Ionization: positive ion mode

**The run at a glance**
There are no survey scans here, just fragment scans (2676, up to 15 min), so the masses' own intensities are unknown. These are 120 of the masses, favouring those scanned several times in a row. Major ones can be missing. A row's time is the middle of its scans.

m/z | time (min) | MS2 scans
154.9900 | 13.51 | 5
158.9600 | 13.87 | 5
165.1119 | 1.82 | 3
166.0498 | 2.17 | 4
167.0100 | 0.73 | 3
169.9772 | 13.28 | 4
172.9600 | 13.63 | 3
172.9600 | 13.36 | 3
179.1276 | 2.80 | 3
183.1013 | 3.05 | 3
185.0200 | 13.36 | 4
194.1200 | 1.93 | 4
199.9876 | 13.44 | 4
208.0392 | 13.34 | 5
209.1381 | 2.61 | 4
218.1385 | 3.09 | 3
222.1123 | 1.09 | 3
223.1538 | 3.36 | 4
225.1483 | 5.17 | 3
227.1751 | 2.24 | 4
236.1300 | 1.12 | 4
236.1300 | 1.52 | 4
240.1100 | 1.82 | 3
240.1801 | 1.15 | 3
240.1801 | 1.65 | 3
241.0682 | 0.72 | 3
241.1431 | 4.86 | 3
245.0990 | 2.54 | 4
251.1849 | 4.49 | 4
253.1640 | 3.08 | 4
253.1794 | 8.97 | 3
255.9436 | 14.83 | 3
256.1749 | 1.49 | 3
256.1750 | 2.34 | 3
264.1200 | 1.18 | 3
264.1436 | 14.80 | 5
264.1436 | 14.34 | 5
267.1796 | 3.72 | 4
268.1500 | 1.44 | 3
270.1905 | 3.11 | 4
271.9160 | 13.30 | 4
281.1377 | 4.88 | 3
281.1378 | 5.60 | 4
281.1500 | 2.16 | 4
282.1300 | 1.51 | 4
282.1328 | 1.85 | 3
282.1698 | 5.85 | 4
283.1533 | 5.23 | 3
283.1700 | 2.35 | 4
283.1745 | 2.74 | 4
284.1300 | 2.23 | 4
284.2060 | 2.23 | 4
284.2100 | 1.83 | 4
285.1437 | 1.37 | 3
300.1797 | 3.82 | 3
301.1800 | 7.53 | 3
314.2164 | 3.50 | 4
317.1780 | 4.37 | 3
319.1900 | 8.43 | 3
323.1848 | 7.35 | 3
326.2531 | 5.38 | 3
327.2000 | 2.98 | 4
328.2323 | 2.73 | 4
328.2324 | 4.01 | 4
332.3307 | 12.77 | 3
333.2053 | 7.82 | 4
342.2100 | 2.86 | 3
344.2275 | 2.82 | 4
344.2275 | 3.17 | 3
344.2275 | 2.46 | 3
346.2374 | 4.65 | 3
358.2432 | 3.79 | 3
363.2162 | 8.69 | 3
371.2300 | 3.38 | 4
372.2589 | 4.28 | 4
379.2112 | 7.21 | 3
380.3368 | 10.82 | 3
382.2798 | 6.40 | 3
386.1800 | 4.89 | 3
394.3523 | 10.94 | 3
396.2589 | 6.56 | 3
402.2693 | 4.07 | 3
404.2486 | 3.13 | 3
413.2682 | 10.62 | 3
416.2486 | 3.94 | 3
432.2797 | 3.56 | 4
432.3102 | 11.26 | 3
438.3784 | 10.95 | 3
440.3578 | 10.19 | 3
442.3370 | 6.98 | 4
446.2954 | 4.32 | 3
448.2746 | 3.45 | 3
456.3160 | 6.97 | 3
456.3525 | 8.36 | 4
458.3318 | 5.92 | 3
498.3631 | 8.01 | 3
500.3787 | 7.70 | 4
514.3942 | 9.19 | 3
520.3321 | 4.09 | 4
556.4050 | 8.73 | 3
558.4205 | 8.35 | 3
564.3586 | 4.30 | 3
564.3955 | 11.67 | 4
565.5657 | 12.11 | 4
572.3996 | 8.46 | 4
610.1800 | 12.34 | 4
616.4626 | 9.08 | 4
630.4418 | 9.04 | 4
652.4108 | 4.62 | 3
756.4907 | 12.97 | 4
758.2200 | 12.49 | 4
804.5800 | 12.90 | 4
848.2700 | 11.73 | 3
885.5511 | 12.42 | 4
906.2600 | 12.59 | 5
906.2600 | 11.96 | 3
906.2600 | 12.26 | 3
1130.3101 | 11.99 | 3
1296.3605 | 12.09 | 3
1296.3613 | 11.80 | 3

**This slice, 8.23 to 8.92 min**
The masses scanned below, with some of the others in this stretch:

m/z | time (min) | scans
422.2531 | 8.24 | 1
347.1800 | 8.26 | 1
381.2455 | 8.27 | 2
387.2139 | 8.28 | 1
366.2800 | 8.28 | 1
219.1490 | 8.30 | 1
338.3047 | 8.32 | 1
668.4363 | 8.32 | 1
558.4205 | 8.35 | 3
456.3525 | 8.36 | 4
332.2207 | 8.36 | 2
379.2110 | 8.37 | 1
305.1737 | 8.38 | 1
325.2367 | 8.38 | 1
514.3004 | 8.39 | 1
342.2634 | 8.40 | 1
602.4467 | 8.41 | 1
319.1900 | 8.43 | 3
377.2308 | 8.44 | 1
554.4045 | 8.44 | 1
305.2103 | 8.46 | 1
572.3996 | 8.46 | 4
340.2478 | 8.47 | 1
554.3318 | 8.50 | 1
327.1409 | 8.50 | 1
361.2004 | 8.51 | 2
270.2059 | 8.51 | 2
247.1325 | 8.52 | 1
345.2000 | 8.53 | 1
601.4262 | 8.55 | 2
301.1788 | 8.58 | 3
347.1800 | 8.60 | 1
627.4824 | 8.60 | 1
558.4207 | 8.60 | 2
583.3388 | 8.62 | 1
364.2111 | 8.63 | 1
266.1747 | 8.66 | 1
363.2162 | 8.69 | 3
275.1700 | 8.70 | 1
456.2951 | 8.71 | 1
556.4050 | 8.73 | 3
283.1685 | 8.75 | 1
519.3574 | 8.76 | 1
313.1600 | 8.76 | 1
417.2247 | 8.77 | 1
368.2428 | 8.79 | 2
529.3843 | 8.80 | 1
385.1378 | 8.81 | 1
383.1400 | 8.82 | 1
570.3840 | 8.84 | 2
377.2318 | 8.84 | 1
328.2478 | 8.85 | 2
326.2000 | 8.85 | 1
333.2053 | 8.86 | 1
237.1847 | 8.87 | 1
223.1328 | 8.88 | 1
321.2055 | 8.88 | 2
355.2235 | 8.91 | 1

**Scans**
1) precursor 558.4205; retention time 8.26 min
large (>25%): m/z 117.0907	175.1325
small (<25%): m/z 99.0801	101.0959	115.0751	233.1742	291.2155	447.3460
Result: [M+NH4]+ of C27H56O10; best candidate, uncertain: PPG (9), CC(O)COC(C)COC(C)COC(C)COC(C)COC(C)COC(C)COC(C)COC(C)CO. Confidence 0.67. Class: Organooxygen compounds.
Annotated peaks: 291.2155 = C15H31O5+; 233.1742 = C12H25O4+; 175.1325 = C9H19O3+; 117.0907 = C6H13O2+; 115.0751 = C6H11O2+; 101.0959 = C6H13O+; 99.0801 = C6H11O+
Chance of each structure for C27H56O10 [M+NH4]+: PPG (9), CC(O)COC(C)COC(C)COC(C)COC(C)COC(C)COC(C)COC(C)COC(C)CO 0.67; none of these 0.33

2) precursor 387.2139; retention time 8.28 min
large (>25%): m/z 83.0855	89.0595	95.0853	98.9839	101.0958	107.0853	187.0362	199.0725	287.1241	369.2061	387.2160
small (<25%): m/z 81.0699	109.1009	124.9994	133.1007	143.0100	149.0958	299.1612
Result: Candidate ion formulas, none certain: C16H36O8P+ 0.66; C21H32NaO5+ 0.12. If right, neutral C16H35O8P, [M+H]+. If C16H36O8P+: assigned product ions: 299.1612 C12H28O6P+, 287.1241 C10H24O7P+, 199.0725 C6H16O5P+, 187.0362 C4H12O6P+, 149.0958 C10H13O+, 143.0100 C2H8O5P+, 124.9994 C2H6O4P+, 109.1009 C8H13+, 107.0853 C8H11+, 101.0958 C6H13O+, 98.9839 H4O4P+, 95.0853 C7H11+, 89.0595 C4H9O2+, 83.0855 C6H11+, 81.0699 C6H9+.

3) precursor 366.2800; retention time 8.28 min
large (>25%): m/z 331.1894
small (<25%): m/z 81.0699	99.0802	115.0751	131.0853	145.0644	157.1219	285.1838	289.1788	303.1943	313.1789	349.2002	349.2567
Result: Fragments with one fitting formula: 157.1219 C9H17O2+, 115.0751 C6H11O2+, 99.0802 C6H11O+.

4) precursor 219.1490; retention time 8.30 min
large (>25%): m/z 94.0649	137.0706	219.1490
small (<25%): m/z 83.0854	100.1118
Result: [M+H]+ of C13H18N2O, probably 1-cyclohexyl-3-phenylurea, O=C(Nc1ccccc1)NC1CCCCC1. Confidence 0.76. Class: Benzene and substituted derivatives.
Annotated peaks: 219.1490 = precursor; 137.0706 = C7H9N2O+ loss of C6H10; 100.1118 = C6H14N+; 94.0649 = C6H8N+; 83.0854 = C6H11+
Chance of each structure for C13H18N2O [M+H]+: 1-cyclohexyl-3-phenylurea, O=C(Nc1ccccc1)NC1CCCCC1 0.76; none of these 0.24

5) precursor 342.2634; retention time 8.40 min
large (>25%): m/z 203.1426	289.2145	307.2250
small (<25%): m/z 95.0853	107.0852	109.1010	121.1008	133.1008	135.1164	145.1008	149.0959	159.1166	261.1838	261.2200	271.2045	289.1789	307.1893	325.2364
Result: C19H36NO4+; most likely C19H32O4 as [M+NH4]+. No structure assigned.

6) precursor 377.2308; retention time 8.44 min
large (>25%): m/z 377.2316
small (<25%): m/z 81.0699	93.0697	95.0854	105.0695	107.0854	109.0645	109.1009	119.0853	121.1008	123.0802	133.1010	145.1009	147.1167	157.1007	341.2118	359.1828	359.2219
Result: C22H33O5+; most likely C22H32O5 as [M+H]+. No structure assigned. Confidence 0.72.
Annotated peaks: 377.2316 = precursor; 359.2219 = C22H31O4+ loss of H2O; 157.1007 = C12H13+; 147.1167 = C11H15+; 123.0802 = C8H11O+; 119.0853 = C9H11+; 109.1009 = C8H13+; 109.0645 = C7H9O+; 107.0854 = C8H11+; 105.0695 = C8H9+; 95.0854 = C7H11+; 93.0697 = C7H9+; 81.0699 = C6H9+

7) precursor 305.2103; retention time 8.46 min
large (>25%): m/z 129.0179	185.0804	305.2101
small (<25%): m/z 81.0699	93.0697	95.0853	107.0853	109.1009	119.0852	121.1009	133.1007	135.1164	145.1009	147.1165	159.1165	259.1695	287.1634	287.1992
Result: C19H29O3+; most likely C19H28O3 as [M+H]+. No structure assigned. Much of the strong signal is not assigned to this ion.

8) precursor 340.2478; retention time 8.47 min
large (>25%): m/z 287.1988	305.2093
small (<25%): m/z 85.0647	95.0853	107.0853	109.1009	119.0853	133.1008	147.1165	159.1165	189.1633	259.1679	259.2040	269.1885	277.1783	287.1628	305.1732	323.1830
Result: C19H34NO4+; most likely C19H30O4 as [M+NH4]+. No structure assigned.

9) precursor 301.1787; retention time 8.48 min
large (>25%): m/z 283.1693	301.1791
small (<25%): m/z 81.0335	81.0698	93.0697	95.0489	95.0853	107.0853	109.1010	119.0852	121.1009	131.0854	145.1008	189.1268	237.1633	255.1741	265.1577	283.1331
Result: Best ion formula, uncertain: C19H25O3+. This scan alone may not settle the call. Confidence 0.67.
Annotated peaks: 301.1791 = precursor; 283.1693 = C19H23O2+ loss of H2O; 265.1577 = C19H21O+ loss of 2 H2O; 255.1741 = C18H23O+ loss of CH2O2; 237.1633 = C18H21+ loss of CH2O2 + H2O; 189.1268 = C13H17O+; 131.0854 = C10H11+; 119.0852 = C9H11+; 109.1010 = C8H13+; 107.0853 = C8H11+; 95.0853 = C7H11+; 95.0489 = C6H7O+; 93.0697 = C7H9+; 81.0698 = C6H9+; 81.0335 = C5H5O+

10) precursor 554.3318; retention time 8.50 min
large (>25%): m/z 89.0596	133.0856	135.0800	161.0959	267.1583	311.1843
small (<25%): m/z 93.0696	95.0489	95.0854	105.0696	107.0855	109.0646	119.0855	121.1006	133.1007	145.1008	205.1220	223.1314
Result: Candidate ion formulas, none certain: C29H48NO9+ 0.85. If C29H48NO9+: fragments: 311.1843 C17H27O5+, 267.1583 C15H23O4+, 223.1314 C13H19O3+, 205.1220 C13H17O2+, 161.0959 C11H13O+, 135.0800 C9H11O+, 119.0855 C9H11+, 109.0646 C7H9O+, 107.0855 C8H11+, 105.0696 C8H9+, 95.0854 C7H11+, 95.0489 C6H7O+, 93.0696 C7H9+, 89.0596 C4H9O2+.

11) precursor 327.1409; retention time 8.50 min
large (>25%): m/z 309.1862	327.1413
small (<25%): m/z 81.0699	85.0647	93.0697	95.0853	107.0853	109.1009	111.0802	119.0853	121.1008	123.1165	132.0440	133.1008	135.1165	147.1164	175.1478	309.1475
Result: C14H24NaO7+; most likely C14H24O7 as [M+Na]+. No structure assigned. Confidence 0.93. Class: Carboxylic acids and derivatives. This ion alone may not settle the call.
Annotated peaks: 327.1413 = precursor; 175.1478 = C13H19+; 147.1164 = C11H15+; 135.1165 = C10H15+; 123.1165 = C9H15+; 119.0853 = C9H11+; 111.0802 = C7H11O+; 109.1009 = C8H13+; 107.0853 = C8H11+; 95.0853 = C7H11+; 93.0697 = C7H9+; 85.0647 = C5H9O+; 81.0699 = C6H9+

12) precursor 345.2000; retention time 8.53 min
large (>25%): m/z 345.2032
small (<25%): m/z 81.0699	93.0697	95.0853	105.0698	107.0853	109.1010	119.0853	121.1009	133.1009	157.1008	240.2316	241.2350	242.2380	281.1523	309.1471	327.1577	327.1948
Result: Fragments with one fitting formula: 157.1008 C12H13+, 119.0853 C9H11+, 109.1010 C8H13+, 107.0853 C8H11+, 105.0698 C8H9+, 95.0853 C7H11+, 93.0697 C7H9+, 81.0699 C6H9+.

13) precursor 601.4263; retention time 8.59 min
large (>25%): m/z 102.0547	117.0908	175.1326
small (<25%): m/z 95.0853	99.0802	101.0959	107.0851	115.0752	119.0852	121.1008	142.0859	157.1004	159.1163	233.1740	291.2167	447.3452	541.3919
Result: Fragments with one fitting formula: 142.0859 C7H12NO2+, 119.0852 C9H11+, 117.0908 C6H13O2+, 115.0752 C6H11O2+, 107.0851 C8H11+, 102.0547 C4H8NO2+, 101.0959 C6H13O+, 99.0802 C6H11O+, 95.0853 C7H11+. Candidate ion formulas, none certain: C28H61N2O11+ 0.10.

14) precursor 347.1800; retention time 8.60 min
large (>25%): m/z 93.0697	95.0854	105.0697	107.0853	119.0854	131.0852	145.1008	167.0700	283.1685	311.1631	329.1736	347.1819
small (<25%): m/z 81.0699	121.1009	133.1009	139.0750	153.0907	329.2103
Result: Fragments with one fitting formula: 167.0700 C9H11O3+, 153.0907 C9H13O2+, 139.0750 C8H11O2+, 131.0852 C10H11+, 119.0854 C9H11+, 107.0853 C8H11+, 105.0697 C8H9+, 95.0854 C7H11+, 93.0697 C7H9+, 81.0699 C6H9+.

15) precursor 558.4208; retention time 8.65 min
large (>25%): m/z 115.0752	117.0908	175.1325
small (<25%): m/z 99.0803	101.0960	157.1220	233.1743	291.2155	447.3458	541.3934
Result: [M+NH4]+ of C27H56O10; best candidate, uncertain: PPG (9), CC(O)COC(C)COC(C)COC(C)COC(C)COC(C)COC(C)COC(C)COC(C)CO. Confidence 0.66. Class: Organooxygen compounds.
Annotated peaks: 541.3934 = C27H57O10+ loss of NH3; 291.2155 = C15H31O5+; 233.1743 = C12H25O4+; 175.1325 = C9H19O3+; 157.1220 = C9H17O2+; 117.0908 = C6H13O2+; 115.0752 = C6H11O2+; 101.0960 = C6H13O+; 99.0803 = C6H11O+
Chance of each structure for C27H56O10 [M+NH4]+: PPG (9), CC(O)COC(C)COC(C)COC(C)COC(C)COC(C)COC(C)COC(C)COC(C)CO 0.66; none of these 0.34

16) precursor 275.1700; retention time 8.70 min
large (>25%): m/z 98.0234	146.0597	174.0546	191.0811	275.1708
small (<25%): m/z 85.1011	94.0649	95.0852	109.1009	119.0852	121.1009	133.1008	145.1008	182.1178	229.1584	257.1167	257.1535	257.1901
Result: Fragments with one fitting formula: 98.0234 C4H4NO2+, 94.0649 C6H8N+.

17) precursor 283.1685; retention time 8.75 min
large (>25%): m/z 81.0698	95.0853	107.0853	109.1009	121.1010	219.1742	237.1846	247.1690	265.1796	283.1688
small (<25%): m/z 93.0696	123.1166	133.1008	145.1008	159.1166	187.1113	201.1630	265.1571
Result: Best ion formula, uncertain: C19H23O2+. Confidence 0.86.
Annotated peaks: 283.1688 = precursor; 201.1630 = C15H21+ loss of C4H2O2; 187.1113 = C13H15O+ loss of C6H8O; 123.1166 = C9H15+; 109.1009 = C8H13+; 107.0853 = C8H11+; 95.0853 = C7H11+; 93.0696 = C7H9+; 81.0698 = C6H9+

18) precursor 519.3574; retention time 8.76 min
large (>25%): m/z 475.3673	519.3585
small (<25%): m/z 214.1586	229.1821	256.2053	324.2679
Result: C33H47N2O3+; most likely C33H46N2O3 as [M+H]+. No structure assigned. Confidence 0.73.
Annotated peaks: 519.3585 = precursor; 475.3673 = C32H47N2O+ loss of CO2; 324.2679 = C23H34N+; 256.2053 = C18H26N+; 229.1821 = C16H23N+•; 214.1586 = C15H20N+

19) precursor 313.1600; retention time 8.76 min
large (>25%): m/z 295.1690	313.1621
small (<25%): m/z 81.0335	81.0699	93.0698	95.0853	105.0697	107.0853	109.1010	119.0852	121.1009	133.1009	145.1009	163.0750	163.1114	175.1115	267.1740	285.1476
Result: Fragments with one fitting formula: 163.1114 C11H15O+, 119.0852 C9H11+, 109.1010 C8H13+, 107.0853 C8H11+, 105.0697 C8H9+, 95.0853 C7H11+, 93.0698 C7H9+, 81.0699 C6H9+, 81.0335 C5H5O+.

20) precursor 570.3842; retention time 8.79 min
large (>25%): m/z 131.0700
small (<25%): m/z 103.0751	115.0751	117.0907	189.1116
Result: Candidate ion formulas, none certain: C27H56NO11+ 0.60. If right, neutral C27H52O11, [M+NH4]+. If C27H56NO11+: assigned product ions: 189.1116 C9H17O4+, 131.0700 C6H11O3+, 117.0907 C6H13O2+, 115.0751 C6H11O2+, 103.0751 C5H11O2+.

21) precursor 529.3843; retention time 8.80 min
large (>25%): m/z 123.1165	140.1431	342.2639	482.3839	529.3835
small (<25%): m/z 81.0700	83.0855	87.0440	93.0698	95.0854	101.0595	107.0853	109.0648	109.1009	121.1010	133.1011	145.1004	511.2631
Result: C28H53N2O7+; most likely C28H52N2O7 as [M+H]+. No structure assigned. Confidence 0.84.
Annotated peaks: 529.3835 = precursor; 342.2639 = C19H36NO4+; 140.1431 = C9H18N+; 123.1165 = C9H15+; 109.1009 = C8H13+; 109.0648 = C7H9O+; 107.0853 = C8H11+; 101.0595 = C5H9O2+; 95.0854 = C7H11+; 93.0698 = C7H9+; 87.0440 = C4H7O2+; 83.0855 = C6H11+; 81.0700 = C6H9+

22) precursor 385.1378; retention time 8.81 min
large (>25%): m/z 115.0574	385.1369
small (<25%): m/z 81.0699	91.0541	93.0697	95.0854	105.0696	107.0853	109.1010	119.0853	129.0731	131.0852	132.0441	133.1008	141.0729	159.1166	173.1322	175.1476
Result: Fragments with one fitting formula: 173.1322 C13H17+, 131.0852 C10H11+, 119.0853 C9H11+, 109.1010 C8H13+, 107.0853 C8H11+, 105.0696 C8H9+, 95.0854 C7H11+, 93.0697 C7H9+, 91.0541 C7H7+, 81.0699 C6H9+. Candidate ion formulas, none certain: C21H22FN2O2S+ 0.20.

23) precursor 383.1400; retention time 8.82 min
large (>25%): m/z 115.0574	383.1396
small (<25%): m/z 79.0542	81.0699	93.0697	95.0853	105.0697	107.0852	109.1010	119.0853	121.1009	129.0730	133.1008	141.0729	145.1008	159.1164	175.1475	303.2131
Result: Fragments with one fitting formula: 119.0853 C9H11+, 109.1010 C8H13+, 107.0852 C8H11+, 105.0697 C8H9+, 95.0853 C7H11+, 93.0697 C7H9+, 81.0699 C6H9+, 79.0542 C6H7+.

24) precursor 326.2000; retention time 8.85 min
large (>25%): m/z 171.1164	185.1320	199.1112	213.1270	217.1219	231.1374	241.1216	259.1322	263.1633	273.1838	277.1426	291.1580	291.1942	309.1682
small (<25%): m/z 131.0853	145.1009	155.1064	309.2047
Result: Reads as calcium adduct ion (CaC16H32NO3+). Confidence 0.65.

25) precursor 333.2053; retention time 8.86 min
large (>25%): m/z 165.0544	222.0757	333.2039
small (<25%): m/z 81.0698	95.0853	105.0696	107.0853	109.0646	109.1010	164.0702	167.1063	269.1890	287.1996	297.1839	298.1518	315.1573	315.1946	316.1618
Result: Ion formula C20H29O4+; adduct and structure open. Confidence 0.93.
Annotated peaks: 333.2039 = precursor; 315.1946 = C20H27O3+ loss of H2O; 297.1839 = C20H25O2+ loss of 2 H2O; 287.1996 = C19H27O2+ loss of CH2O2; 269.1890 = C19H25O+ loss of CH2O2 + H2O; 167.1063 = C10H15O2+; 165.0544 = C9H9O3+; 109.1010 = C8H13+; 109.0646 = C7H9O+; 107.0853 = C8H11+; 105.0696 = C8H9+; 95.0853 = C7H11+; 81.0698 = C6H9+

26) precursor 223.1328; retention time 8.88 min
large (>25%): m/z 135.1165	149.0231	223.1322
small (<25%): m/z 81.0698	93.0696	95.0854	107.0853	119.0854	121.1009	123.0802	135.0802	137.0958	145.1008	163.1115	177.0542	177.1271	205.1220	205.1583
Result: Ion formula C13H19O3+; adduct and structure open. Possibly formed in the source. Confidence 1.00.
Annotated peaks: 223.1322 = precursor; 205.1220 = C13H17O2+ loss of H2O; 177.1271 = C12H17O+ loss of CH2O2; 163.1115 = C11H15O+ loss of C2H4O2; 137.0958 = C9H13O+ loss of C4H6O2; 135.1165 = C10H15+ loss of C3H4O3; 135.0802 = C9H11O+ loss of C4H8O2; 123.0802 = C8H11O+; 119.0854 = C9H11+; 107.0853 = C8H11+; 95.0854 = C7H11+; 93.0696 = C7H9+; 81.0698 = C6H9+

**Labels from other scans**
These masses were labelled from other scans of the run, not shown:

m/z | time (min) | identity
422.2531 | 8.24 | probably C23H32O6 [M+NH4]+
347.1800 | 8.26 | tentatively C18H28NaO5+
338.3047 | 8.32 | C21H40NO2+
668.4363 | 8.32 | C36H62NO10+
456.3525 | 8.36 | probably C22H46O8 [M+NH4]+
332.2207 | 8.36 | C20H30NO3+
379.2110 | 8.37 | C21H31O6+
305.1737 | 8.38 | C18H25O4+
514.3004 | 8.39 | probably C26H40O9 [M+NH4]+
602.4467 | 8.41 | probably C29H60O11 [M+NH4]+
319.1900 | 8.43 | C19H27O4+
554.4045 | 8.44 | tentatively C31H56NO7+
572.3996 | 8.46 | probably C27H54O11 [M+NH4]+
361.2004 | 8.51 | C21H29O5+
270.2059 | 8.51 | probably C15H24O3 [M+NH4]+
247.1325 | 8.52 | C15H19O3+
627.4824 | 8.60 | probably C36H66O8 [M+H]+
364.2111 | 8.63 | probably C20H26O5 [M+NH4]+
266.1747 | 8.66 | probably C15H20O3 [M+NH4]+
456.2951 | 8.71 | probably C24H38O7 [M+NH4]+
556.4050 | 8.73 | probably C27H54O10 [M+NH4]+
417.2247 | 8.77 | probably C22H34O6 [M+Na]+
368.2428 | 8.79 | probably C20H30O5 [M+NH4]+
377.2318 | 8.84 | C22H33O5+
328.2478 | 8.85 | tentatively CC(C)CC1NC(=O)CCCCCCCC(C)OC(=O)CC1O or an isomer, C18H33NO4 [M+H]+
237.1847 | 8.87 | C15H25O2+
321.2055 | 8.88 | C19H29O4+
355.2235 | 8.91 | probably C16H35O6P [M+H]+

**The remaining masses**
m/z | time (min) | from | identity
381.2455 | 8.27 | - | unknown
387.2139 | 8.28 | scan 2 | unknown
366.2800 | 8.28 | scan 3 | unknown
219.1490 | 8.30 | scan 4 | likely 1-cyclohexyl-3-phenylurea, C13H18N2O [M+H]+
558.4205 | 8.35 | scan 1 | tentatively PPG (9), C27H56O10 [M+NH4]+, usually a lab contaminant
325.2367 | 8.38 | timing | probably [M+H]+ of the molecule that gives 342.2634 (C19H32O4)
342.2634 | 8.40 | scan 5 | probably C19H32O4 [M+NH4]+
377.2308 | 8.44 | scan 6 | probably C22H32O5 [M+H]+
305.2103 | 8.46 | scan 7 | probably C19H28O3 [M+H]+ (the spectrum may be mixed)
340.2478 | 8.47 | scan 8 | probably C19H30O4 [M+NH4]+
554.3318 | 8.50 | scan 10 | unknown
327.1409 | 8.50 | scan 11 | probably C14H24O7 [M+Na]+
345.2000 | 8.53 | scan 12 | unknown
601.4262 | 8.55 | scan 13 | unknown
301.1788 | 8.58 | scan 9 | tentatively C19H25O3+
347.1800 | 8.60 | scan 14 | unknown
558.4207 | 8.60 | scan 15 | tentatively PPG (9), C27H56O10 [M+NH4]+, usually a lab contaminant
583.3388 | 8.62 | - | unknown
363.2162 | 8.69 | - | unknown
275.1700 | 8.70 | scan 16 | unknown
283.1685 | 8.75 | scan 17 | tentatively C19H23O2+
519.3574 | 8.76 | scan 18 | probably C33H46N2O3 [M+H]+
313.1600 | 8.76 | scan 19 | unknown
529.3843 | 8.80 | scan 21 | probably C28H52N2O7 [M+H]+
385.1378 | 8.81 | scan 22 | unknown
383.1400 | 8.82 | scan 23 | unknown
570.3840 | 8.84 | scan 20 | unknown
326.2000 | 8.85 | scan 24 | probably a calcium adduct ion
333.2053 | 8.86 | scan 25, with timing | probably [M+H-H2O]+ of the molecule that gives 368.2428 (C20H30O5)
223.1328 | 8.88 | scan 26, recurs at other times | C13H19O3+ (perhaps background, or a peak's tail)

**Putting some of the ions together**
- At 8.40 min, 2 masses probably come from one molecule, C19H32O4: 342.2634 [M+NH4]+ and 325.2367 [M+H]+.
- At 8.79 min, 2 masses probably come from one molecule, C20H30O5: 368.2428 [M+NH4]+ and 333.2053 [M+H-H2O]+.